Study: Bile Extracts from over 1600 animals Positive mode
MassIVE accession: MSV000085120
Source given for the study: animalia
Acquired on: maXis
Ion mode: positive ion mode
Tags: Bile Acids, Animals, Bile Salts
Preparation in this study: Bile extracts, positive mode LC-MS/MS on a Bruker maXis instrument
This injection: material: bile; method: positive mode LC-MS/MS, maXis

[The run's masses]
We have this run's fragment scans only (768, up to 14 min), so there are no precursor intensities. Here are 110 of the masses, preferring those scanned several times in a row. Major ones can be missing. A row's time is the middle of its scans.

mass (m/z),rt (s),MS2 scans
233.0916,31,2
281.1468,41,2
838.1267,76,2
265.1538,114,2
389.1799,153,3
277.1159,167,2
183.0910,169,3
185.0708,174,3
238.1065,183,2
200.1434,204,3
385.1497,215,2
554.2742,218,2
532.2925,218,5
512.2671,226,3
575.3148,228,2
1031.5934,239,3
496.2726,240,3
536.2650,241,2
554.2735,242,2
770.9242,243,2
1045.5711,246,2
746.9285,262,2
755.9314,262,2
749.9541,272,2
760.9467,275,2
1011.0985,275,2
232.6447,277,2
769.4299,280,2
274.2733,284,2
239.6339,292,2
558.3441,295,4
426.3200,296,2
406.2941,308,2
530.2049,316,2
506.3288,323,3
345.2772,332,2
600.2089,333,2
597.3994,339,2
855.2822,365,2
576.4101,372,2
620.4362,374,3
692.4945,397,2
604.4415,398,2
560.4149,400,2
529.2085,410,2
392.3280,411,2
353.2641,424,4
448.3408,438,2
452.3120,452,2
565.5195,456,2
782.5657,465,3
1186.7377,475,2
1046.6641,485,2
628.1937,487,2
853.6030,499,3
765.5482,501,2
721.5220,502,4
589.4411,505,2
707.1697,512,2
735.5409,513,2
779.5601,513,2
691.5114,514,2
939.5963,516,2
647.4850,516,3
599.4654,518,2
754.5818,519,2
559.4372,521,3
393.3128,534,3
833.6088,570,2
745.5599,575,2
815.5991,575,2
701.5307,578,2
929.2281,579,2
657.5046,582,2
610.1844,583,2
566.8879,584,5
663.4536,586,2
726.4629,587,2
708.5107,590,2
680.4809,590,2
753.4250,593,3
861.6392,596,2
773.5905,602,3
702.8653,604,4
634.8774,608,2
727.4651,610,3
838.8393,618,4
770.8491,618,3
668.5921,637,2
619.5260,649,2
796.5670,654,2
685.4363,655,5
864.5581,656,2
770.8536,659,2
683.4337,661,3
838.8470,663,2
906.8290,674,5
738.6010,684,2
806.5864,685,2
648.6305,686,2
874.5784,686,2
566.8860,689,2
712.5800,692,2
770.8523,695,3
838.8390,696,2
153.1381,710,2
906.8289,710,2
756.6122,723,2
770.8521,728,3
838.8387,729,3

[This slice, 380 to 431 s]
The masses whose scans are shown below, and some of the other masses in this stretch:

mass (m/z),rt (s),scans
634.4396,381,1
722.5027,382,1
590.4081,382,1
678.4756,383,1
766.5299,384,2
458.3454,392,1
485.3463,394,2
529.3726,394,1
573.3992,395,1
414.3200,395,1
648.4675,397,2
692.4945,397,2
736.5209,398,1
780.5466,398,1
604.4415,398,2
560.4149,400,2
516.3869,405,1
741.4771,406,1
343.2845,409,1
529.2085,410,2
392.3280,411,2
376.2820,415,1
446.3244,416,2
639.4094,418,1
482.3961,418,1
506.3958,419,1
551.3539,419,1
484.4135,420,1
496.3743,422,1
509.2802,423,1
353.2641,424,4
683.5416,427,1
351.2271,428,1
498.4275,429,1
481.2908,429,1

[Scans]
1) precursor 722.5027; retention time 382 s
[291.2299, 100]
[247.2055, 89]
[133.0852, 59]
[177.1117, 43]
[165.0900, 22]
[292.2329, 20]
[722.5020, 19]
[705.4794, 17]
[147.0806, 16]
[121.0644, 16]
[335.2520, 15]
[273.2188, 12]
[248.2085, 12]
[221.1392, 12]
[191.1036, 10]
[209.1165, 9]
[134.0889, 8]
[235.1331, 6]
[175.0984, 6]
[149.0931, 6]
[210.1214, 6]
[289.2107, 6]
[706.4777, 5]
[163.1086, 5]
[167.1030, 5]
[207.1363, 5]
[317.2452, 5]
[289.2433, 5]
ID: [M+NH4]+ of C37H68O12; a weak lead is CCCCCCCCCc1ccc(OCCOCCOCCOCCOCCOCCOCCOCCOCCOCCOCCO)cc1 or something close to it.
Fragment ions: 722.5020 = precursor; 705.4794 = C37H69O12+ (NH3 lost); 317.2452 = C21H33O2+; 291.2299 = C19H31O2+; 273.2188 = C19H29O+; 247.2055 = C17H27O+; 235.1331 = C14H19O3+; 209.1165 = C12H17O3+; 207.1363 = C13H19O2+; 177.1117 = C8H17O4+; 165.0900 = C10H13O2+; 147.0806 = C10H11O+; 133.0852 = C6H13O3+; 121.0644 = C8H9O+
Chance of each structure for C37H68O12 [M+NH4]+: CCCCCCCCCc1ccc(OCCOCCOCCOCCOCCOCCOCCOCCOCCOCCOCCO)cc1: 0.39; CCCCCCC(C)(C)c1ccc(OCCOCCOCCOCCOCCOCCOCCOCCOCCOCCOCCO)cc1: 0.05; CCC(C)CCC(CC)c1ccc(OCCOCCOCCOCCOCCOCCOCCOCCOCCOCCOCCO)cc1: 0.05; CCCCCC(C)(CC)c1ccc(OCCOCCOCCOCCOCCOCCOCCOCCOCCOCCOCCO)cc1: 0.04; not listed: 0.47

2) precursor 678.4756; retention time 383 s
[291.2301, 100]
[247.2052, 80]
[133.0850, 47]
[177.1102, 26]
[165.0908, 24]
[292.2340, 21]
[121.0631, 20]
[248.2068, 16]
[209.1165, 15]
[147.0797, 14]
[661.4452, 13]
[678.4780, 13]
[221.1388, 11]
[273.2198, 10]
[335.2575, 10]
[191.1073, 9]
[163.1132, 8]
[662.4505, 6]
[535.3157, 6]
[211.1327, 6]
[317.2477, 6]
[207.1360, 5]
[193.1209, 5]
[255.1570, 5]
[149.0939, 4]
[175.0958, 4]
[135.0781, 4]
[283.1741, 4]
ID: [M+NH4]+ of C35H64O11; a weak lead is CCCCCCCCCc1ccc(OCCOCCOCCOCCOCCOCCOCCOCCOCCOCCO)cc1 or something close to it.
Fragment ions: 678.4780 = precursor; 661.4452 = C35H65O11+ (NH3 lost); 335.2575 = C21H35O3+; 317.2477 = C21H33O2+; 291.2301 = C19H31O2+; 273.2198 = C19H29O+; 255.1570 = C14H23O4+; 247.2052 = C17H27O+; 221.1388 = C10H21O5+; 211.1327 = C12H19O3+; 209.1165 = C12H17O3+; 207.1360 = C13H19O2+; 193.1209 = C12H17O2+; 191.1073 = C12H15O2+; 177.1102 = C8H17O4+; 165.0908 = C10H13O2+; 149.0939 = C10H13O+; 147.0797 = C10H11O+; 133.0850 = C6H13O3+; 121.0631 = C8H9O+
Chance of each structure for C35H64O11 [M+NH4]+: CCCCCCCCCc1ccc(OCCOCCOCCOCCOCCOCCOCCOCCOCCOCCO)cc1: 0.27; CCCCCCC(C)(C)c1ccc(OCCOCCOCCOCCOCCOCCOCCOCCOCCOCCO)cc1: 0.16; CC(C)CC(C)CC(C)c1ccc(OCCOCCOCCOCCOCCOCCOCCOCCOCCOCCO)cc1: 0.04; not listed: 0.53

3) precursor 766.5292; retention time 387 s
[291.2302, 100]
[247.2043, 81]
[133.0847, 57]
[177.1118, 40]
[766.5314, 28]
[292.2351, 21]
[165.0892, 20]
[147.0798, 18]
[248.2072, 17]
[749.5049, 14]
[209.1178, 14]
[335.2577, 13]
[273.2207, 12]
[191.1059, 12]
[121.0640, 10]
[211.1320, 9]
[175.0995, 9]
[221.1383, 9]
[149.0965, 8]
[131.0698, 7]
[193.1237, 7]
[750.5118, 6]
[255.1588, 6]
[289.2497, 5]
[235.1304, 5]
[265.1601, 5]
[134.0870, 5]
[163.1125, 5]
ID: [M+NH4]+ of C39H72O13; a weak lead is CCCCCCCCCc1ccc(OCCOCCOCCOCCOCCOCCOCCOCCOCCOCCOCCOCCO)cc1 or something close to it. Class: Phenol ethers.
Fragment ions: 766.5314 = precursor; 749.5049 = C39H73O13+ (NH3 lost); 335.2577 = C21H35O3+; 291.2302 = C19H31O2+; 289.2497 = C20H33O+; 273.2207 = C19H29O+; 255.1588 = C14H23O4+; 247.2043 = C17H27O+; 235.1304 = C14H19O3+; 221.1383 = C10H21O5+; 211.1320 = C12H19O3+; 209.1178 = C12H17O3+; 191.1059 = C12H15O2+; 177.1118 = C8H17O4+; 165.0892 = C10H13O2+; 163.1125 = C11H15O+; 149.0965 = C10H13O+; 147.0798 = C10H11O+; 133.0847 = C6H13O3+; 131.0698 = C6H11O3+; 121.0640 = C8H9O+
Chance of each structure for C39H72O13 [M+NH4]+: CCCCCCCCCc1ccc(OCCOCCOCCOCCOCCOCCOCCOCCOCCOCCOCCOCCO)cc1: 0.36; CCC(C)CCC(CC)c1ccc(OCCOCCOCCOCCOCCOCCOCCOCCOCCOCCOCCOCCO)cc1: 0.04; CCCCCCC(C)(C)c1ccc(OCCOCCOCCOCCOCCOCCOCCOCCOCCOCCOCCOCCO)cc1: 0.03; not listed: 0.57

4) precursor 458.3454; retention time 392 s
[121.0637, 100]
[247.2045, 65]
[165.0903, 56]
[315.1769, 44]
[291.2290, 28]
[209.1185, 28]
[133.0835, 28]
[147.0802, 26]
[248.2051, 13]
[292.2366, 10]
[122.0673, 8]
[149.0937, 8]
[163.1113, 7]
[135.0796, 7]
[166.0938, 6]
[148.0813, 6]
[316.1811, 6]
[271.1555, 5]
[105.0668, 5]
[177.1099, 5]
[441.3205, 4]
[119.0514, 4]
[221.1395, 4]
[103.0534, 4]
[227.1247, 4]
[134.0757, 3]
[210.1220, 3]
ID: The ion is C25H48NO6+. A better scan would help confirm this.
Fragment ions: 441.3205 = C25H45O6+ (NH3 lost); 315.1769 = C16H27O6+; 247.2045 = C17H27O+; 227.1247 = C12H19O4+; 165.0903 = C10H13O2+; 163.1113 = C11H15O+; 147.0802 = C10H11O+; 135.0796 = C9H11O+; 121.0637 = C8H9O+; 103.0534 = C8H7+

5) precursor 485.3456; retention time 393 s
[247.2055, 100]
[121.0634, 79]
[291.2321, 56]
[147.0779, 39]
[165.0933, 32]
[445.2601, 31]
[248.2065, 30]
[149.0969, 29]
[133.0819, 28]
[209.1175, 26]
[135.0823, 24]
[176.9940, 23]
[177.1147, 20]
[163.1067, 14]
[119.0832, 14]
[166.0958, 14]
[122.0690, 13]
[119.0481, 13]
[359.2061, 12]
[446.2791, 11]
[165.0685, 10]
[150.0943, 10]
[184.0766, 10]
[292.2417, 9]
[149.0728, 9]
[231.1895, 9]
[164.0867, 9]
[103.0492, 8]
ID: Best ion formula, uncertain: C27H49O7+.
Fragment ions: 359.2061 = C18H31O7+; 291.2321 = C19H31O2+; 247.2055 = C17H27O+; 209.1175 = C12H17O3+; 165.0685 = C13H9+; 149.0969 = C10H13O+; 121.0634 = C8H9O+; 119.0481 = C8H7O+
Chance of each structure for C27H48O7 [M+H]+: CCCCCCCCCc1ccc(OCCOCCOCCOCCOCCOCCO)cc1: 0.20; CCC(C)CCC(CC)c1ccc(OCCOCCOCCOCCOCCOCCO)cc1: 0.11; CCCCCCCCCc1ccccc1OCCOCCOCCOCCOCCOCCO: 0.10; not listed: 0.59

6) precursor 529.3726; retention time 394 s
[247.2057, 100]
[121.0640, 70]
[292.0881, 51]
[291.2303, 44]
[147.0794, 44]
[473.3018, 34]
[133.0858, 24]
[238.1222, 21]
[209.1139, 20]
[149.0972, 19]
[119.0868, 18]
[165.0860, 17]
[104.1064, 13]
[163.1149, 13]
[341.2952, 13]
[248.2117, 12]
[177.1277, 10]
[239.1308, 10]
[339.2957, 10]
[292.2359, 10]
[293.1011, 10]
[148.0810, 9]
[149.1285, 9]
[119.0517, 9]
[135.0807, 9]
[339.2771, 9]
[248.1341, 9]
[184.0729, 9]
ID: Best ion formula, uncertain: C29H53O8+.
Fragment ions: 291.2303 = C19H31O2+; 247.2057 = C17H27O+; 177.1277 = C12H17O+; 147.0794 = C10H11O+; 135.0807 = C9H11O+; 121.0640 = C8H9O+
Chance of each structure for C29H52O8 [M+H]+: CCCCCCCCCc1ccc(OCCOCCOCCOCCOCCOCCOCCO)cc1: 0.08; CCCCCCCCCc1ccccc1OCCOCCOCCOCCOCCOCCOCCO: 0.03; not listed: 0.89

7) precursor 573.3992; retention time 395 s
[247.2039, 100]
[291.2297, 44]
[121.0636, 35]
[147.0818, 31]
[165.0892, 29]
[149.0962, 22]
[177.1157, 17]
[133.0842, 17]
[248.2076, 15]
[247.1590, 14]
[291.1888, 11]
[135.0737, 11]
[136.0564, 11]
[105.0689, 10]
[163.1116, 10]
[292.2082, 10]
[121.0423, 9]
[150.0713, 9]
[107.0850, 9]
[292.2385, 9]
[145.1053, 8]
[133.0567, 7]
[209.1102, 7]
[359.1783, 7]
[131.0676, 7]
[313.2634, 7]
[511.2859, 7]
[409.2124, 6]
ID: Best ion formula, uncertain: C31H57O9+.
Fragment ions: 291.2297 = C19H31O2+; 247.2039 = C17H27O+; 165.0892 = C10H13O2+; 163.1116 = C11H15O+; 149.0962 = C10H13O+; 121.0636 = C8H9O+; 107.0850 = C8H11+; 105.0689 = C8H9+
Chance of each structure for C31H56O9 [M+H]+: CCCCCCCCCc1ccc(OCCOCCOCCOCCOCCOCCOCCOCCO)cc1: 0.40; not listed: 0.60

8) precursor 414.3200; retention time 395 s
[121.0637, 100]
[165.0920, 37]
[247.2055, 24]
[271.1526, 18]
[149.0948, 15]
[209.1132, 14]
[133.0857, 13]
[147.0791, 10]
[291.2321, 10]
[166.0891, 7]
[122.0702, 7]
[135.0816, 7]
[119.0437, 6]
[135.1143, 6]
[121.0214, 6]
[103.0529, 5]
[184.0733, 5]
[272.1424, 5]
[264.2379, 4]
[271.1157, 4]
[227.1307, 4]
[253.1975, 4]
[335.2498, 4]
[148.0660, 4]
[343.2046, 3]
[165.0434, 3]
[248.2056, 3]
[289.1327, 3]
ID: Best ion formula, uncertain: C23H44NO5+. Another ion of the same compound would help confirm this.
Fragment ions: 271.1526 = C14H23O5+; 149.0948 = C10H13O+; 147.0791 = C10H11O+; 121.0637 = C8H9O+; 103.0529 = C8H7+

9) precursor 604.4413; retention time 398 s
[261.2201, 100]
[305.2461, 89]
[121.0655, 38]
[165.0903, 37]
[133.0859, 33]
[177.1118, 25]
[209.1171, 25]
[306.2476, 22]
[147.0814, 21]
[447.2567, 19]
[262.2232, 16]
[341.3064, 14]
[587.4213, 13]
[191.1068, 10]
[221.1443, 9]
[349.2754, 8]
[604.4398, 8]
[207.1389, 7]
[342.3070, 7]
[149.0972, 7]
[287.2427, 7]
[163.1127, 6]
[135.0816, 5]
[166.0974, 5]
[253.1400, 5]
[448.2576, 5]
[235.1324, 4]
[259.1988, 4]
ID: C32H62NO9+; most likely C32H58O9 as [M+NH4]+. No structure assigned.
Fragment ions: 604.4398 = precursor; 447.2567 = C22H39O9+; 341.3064 = C21H41O3+; 305.2461 = C20H33O2+; 261.2201 = C18H29O+; 253.1400 = C14H21O4+; 235.1324 = C14H19O3+; 209.1171 = C12H17O3+; 207.1389 = C13H19O2+; 191.1068 = C12H15O2+; 165.0903 = C10H13O2+; 121.0655 = C8H9O+
Chance of each structure for C32H58O9 [M+NH4]+: CCCCCCCCCCc1ccc(OCCOCCOCCOCCOCCOCCOCCOCCO)cc1 (in silico): 0.07; CCCCCCCC(C)(C)c1ccc(OCCOCCOCCOCCOCCOCCOCCOCCO)cc1 (in silico): 0.04; not listed: 0.89

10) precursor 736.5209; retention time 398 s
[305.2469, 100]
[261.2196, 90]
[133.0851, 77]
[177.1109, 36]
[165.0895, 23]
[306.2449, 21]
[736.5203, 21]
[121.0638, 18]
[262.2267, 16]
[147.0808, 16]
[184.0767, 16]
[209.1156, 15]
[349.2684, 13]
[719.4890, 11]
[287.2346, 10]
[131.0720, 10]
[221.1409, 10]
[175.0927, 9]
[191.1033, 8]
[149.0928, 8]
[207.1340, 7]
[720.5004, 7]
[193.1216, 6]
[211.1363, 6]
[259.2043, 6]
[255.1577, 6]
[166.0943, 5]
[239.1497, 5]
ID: C38H74NO12+; most likely C38H70O12 as [M+NH4]+. No structure assigned.
Fragment ions: 736.5203 = precursor; 719.4890 = C38H71O12+ (NH3 lost); 305.2469 = C20H33O2+; 287.2346 = C20H31O+; 261.2196 = C18H29O+; 259.2043 = C18H27O+; 255.1577 = C14H23O4+; 209.1156 = C12H17O3+; 193.1216 = C12H17O2+; 177.1109 = C8H17O4+; 165.0895 = C10H13O2+; 147.0808 = C10H11O+; 133.0851 = C6H13O3+; 121.0638 = C8H9O+
Chance of each structure for C38H70O12 [M+NH4]+: CCCCCCCCCCc1ccc(OCCOCCOCCOCCOCCOCCOCCOCCOCCOCCOCCO)cc1 (in silico): 0.21; not listed: 0.79

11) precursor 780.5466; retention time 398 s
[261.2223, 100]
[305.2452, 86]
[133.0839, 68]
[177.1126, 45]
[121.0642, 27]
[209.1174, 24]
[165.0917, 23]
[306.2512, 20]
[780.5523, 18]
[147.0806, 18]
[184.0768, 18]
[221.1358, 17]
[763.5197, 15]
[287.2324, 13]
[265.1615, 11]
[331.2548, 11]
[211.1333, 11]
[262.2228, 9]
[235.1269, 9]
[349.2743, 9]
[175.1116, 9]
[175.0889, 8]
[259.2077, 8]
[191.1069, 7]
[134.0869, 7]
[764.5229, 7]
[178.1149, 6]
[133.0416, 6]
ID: C40H78NO13+; most likely C40H74O13 as [M+NH4]+. No structure assigned.
Fragment ions: 763.5197 = C40H75O13+ (NH3 lost); 305.2452 = C20H33O2+; 265.1615 = C12H25O6+; 261.2223 = C18H29O+; 221.1358 = C10H21O5+; 211.1333 = C12H19O3+; 209.1174 = C12H17O3+; 191.1069 = C12H15O2+; 177.1126 = C8H17O4+; 175.1116 = C12H15O+; 165.0917 = C10H13O2+; 147.0806 = C10H11O+; 133.0839 = C6H13O3+; 121.0642 = C8H9O+
Chance of each structure for C40H74O13 [M+NH4]+: CCCCCCCCCCc1ccc(OCCOCCOCCOCCOCCOCCOCCOCCOCCOCCOCCOCCO)cc1 (in silico): 0.21; CCCCCCCCCc1cc(C)ccc1OCCOCCOCCOCCOCCOCCOCCOCCOCCOCCOCCOCCO: 0.03; not listed: 0.76

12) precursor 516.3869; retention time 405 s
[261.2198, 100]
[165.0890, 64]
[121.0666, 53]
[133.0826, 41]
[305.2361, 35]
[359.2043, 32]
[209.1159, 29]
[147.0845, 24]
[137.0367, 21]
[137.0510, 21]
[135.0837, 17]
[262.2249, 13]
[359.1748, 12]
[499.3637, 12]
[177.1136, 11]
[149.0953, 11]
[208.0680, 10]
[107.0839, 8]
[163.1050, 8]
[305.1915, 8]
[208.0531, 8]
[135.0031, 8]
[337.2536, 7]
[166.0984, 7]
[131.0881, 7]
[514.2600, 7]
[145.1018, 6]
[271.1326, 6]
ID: C28H54NO7+; most likely C28H50O7 as [M+NH4]+. No structure assigned. A better scan would help confirm this.
Fragment ions: 499.3637 = C28H51O7+ (NH3 lost); 359.2043 = C18H31O7+; 337.2536 = C17H37O6+; 305.1915 = C15H29O6+; 271.1326 = C17H19O3+; 261.2198 = C18H29O+; 209.1159 = C12H17O3+; 165.0890 = C10H13O2+; 149.0953 = C10H13O+; 145.1018 = C11H13+; 107.0839 = C8H11+
Chance of each structure for C28H50O7 [M+NH4]+: CCCCCCCCCCc1ccc(OCCOCCOCCOCCOCCOCCO)cc1: 0.37; CCCCCCCC(C)(C)c1ccc(OCCOCCOCCOCCOCCOCCO)cc1 (in silico): 0.05; not listed: 0.58

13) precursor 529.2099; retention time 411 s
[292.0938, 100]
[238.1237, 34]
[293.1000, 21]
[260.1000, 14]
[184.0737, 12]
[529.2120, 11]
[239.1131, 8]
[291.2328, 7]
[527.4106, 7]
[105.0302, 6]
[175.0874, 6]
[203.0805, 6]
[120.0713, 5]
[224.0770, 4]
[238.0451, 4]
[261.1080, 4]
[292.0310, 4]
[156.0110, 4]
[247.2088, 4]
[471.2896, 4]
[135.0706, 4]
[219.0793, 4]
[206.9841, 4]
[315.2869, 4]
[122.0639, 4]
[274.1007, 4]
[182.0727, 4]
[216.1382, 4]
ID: [M+Na]+ of C32H30N2O4, probably Asperphenamate, O=C(NC(COC(=O)C(Cc1ccccc1)NC(=O)c1ccccc1)Cc1ccccc1)c1ccccc1.
Fragment ions: 529.2120 = precursor; 261.1080 = C13H18NaO4+; 239.1131 = C13H16N2NaO+; 238.1237 = C16H16NO+ (piece *CC(Cc1ccccc1)NC(=O)c1ccccc1); 238.0451 = C12H9NNaO3+; 219.0793 = C16H11O+; 175.0874 = C10H11N2O+
Chance of each structure for C32H30N2O4 [M+Na]+: Asperphenamate, O=C(NC(COC(=O)C(Cc1ccccc1)NC(=O)c1ccccc1)Cc1ccccc1)c1ccccc1: 0.88; not listed: 0.12

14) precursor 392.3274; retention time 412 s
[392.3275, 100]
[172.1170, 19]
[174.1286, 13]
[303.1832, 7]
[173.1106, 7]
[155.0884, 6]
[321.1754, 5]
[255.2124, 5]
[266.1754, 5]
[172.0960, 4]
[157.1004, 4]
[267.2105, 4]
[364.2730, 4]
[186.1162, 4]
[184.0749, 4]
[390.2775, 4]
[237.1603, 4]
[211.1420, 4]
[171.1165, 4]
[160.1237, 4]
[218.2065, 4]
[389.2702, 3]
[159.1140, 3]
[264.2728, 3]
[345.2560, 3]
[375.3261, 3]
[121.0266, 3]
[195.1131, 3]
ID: Fragments with one fitting formula: 171.1165 C13H15+, 157.1004 C12H13+.

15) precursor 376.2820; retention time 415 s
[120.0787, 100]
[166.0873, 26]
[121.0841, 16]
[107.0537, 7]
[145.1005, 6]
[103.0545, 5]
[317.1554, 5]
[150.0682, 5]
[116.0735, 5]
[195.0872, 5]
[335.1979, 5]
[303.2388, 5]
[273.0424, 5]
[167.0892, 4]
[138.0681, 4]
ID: [M+H]+ of C23H37NO3; a weak lead is N-Tetradecanoylphenylalanine, CCCCCCCCCCCCCC(=O)NC(Cc1ccccc1)C(=O)O or something close to it. Class: Carboxylic acids and derivatives.
Fragment ions: 145.1005 = C11H13+; 120.0787 = C8H10N+; 103.0545 = C8H7+

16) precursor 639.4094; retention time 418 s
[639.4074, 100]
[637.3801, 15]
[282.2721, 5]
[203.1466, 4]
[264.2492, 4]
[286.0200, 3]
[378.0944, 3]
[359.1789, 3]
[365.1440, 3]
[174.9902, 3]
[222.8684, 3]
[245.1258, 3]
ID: The ion is C33H60NaO10+. Another ion of the same compound would help confirm this.

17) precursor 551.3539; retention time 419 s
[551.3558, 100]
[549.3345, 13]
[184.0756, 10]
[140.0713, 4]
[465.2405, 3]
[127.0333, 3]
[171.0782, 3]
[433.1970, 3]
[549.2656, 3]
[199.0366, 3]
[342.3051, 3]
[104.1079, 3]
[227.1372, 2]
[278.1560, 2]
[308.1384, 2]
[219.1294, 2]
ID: Fragments with one fitting formula: 140.0713 C7H10NO2+, 104.1079 C5H14NO+. Often a marker: 104.1079 (choline); isomers are possible.

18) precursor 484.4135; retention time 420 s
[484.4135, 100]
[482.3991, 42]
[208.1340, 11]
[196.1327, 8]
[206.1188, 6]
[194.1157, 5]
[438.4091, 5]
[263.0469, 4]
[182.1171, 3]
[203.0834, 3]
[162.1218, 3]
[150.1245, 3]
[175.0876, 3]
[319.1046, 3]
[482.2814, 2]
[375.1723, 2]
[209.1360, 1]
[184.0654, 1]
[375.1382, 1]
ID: Losses from the precursor: CH2O2 to 438.4091. Formula candidates: C32H54NO2+ 0.87. If right, neutral C32H53NO2, [M+H]+. Under C32H54NO2+: fragment formulas: 438.4091 C31H52N+, 208.1340 C12H18NO2+, 196.1327 C11H18NO2+, 194.1157 C11H16NO2+, 182.1171 C10H16NO2+.

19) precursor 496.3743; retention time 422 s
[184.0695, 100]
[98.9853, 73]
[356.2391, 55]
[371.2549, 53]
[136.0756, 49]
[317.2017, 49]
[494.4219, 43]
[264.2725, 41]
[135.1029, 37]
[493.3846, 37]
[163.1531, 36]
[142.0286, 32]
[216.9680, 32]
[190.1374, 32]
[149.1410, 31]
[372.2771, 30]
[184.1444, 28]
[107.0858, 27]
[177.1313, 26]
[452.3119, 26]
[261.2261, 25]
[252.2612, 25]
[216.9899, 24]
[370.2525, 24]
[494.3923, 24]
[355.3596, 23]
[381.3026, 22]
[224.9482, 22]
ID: Best ion formula, uncertain: C25H55NO6P+.

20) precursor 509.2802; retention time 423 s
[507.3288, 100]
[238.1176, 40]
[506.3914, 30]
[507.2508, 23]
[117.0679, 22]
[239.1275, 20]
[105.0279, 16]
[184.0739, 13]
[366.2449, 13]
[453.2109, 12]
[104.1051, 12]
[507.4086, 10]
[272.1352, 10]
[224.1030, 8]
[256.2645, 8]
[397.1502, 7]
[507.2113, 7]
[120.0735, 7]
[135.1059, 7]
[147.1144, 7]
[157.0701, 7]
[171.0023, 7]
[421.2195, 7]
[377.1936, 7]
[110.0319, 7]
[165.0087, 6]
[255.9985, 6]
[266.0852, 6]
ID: Best ion formula, uncertain: C29H43NaO4P+. Another ion of the same compound would help confirm this.

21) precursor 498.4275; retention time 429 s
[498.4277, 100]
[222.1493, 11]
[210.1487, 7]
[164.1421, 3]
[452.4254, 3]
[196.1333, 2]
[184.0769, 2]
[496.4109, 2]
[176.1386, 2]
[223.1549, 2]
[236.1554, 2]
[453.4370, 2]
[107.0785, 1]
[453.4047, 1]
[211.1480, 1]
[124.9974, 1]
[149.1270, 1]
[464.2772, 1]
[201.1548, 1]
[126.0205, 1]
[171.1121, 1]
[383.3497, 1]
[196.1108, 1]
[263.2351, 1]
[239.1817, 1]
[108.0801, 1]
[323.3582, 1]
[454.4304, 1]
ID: Best ion formula, uncertain: C33H56NO2+.
Fragment ions: 498.4277 = precursor; 453.4047 = C32H53O+ (CH3NO lost); 452.4254 = C32H54N+ (CH2O2 lost); 263.2351 = C18H31O+; 222.1493 = C13H20NO2+; 211.1480 = C16H19+; 210.1487 = C12H20NO2+; 196.1333 = C11H18NO2+; 196.1108 = C14H14N+; 164.1421 = C11H18N+; 108.0801 = C7H10N+

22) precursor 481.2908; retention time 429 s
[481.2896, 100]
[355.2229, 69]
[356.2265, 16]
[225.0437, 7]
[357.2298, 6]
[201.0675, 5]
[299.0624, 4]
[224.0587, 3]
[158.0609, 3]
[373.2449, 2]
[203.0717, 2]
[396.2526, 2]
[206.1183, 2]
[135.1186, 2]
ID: C28H42NaO5+; most likely C28H42O5 as [M+Na]+. No structure assigned.
Chance of each structure for C28H42O5 [M+Na]+: Chaxine B, CC(C)C(C)C=CC(C)C1CCC2C(=CC(=O)OC3(C)CCC(O)CC3=O)C(=O)CCC21C: 0.41; CC(C)C(C)C=CC(C)C1CCC2C(=CC(=O)OC3CCC(C)(O)C(=O)C3)C(=O)CCC21C: 0.04; not listed: 0.55

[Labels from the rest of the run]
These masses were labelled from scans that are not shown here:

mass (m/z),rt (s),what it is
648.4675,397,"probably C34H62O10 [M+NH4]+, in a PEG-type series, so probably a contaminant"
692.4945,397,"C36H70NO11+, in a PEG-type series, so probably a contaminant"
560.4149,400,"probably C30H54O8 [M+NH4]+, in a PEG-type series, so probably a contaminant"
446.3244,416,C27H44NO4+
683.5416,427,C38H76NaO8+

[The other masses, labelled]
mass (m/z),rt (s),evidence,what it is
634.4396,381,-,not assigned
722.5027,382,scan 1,"tentatively CCCCCCCCCc1ccc(OCCOCCOCCOCCOCCOCCOCCOCCOCCOCCOCCO)cc1 or an isomer, C37H68O12 [M+NH4]+, usually a lab contaminant"
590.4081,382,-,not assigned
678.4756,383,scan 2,"tentatively CCCCCCCCCc1ccc(OCCOCCOCCOCCOCCOCCOCCOCCOCCOCCO)cc1 or an isomer, C35H64O11 [M+NH4]+, usually a lab contaminant"
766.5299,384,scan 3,"tentatively CCCCCCCCCc1ccc(OCCOCCOCCOCCOCCOCCOCCOCCOCCOCCOCCOCCO)cc1 or an isomer, C39H72O13 [M+NH4]+, usually a lab contaminant"
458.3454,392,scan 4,probably C25H48NO6+
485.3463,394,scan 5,tentatively C27H49O7+
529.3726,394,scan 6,tentatively C29H53O8+
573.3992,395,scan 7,tentatively C31H57O9+
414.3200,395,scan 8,tentatively C23H44NO5+
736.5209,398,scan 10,"probably C38H70O12 [M+NH4]+, in a PEG-type series, so probably a contaminant"
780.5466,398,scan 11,"probably C40H74O13 [M+NH4]+, in a PEG-type series, so probably a contaminant"
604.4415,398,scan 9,"probably C32H58O9 [M+NH4]+, in a PEG-type series, so probably a contaminant"
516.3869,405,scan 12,"probably C28H50O7 [M+NH4]+, in a PEG-type series, so probably a contaminant"
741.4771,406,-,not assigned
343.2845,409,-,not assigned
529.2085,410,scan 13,"likely Asperphenamate, C32H30N2O4 [M+Na]+"
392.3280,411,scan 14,not assigned
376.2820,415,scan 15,"tentatively N-Tetradecanoylphenylalanine or an isomer, C23H37NO3 [M+H]+"
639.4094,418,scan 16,probably C33H60NaO10+
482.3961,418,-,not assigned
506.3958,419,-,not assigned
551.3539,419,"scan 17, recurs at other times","not assigned (perhaps background, or a peak's tail)"
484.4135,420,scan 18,not assigned
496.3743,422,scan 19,tentatively C25H55NO6P+
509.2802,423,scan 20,tentatively C29H43NaO4P+
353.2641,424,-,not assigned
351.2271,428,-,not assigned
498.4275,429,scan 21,tentatively C33H56NO2+
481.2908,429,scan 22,probably C28H42O5 [M+Na]+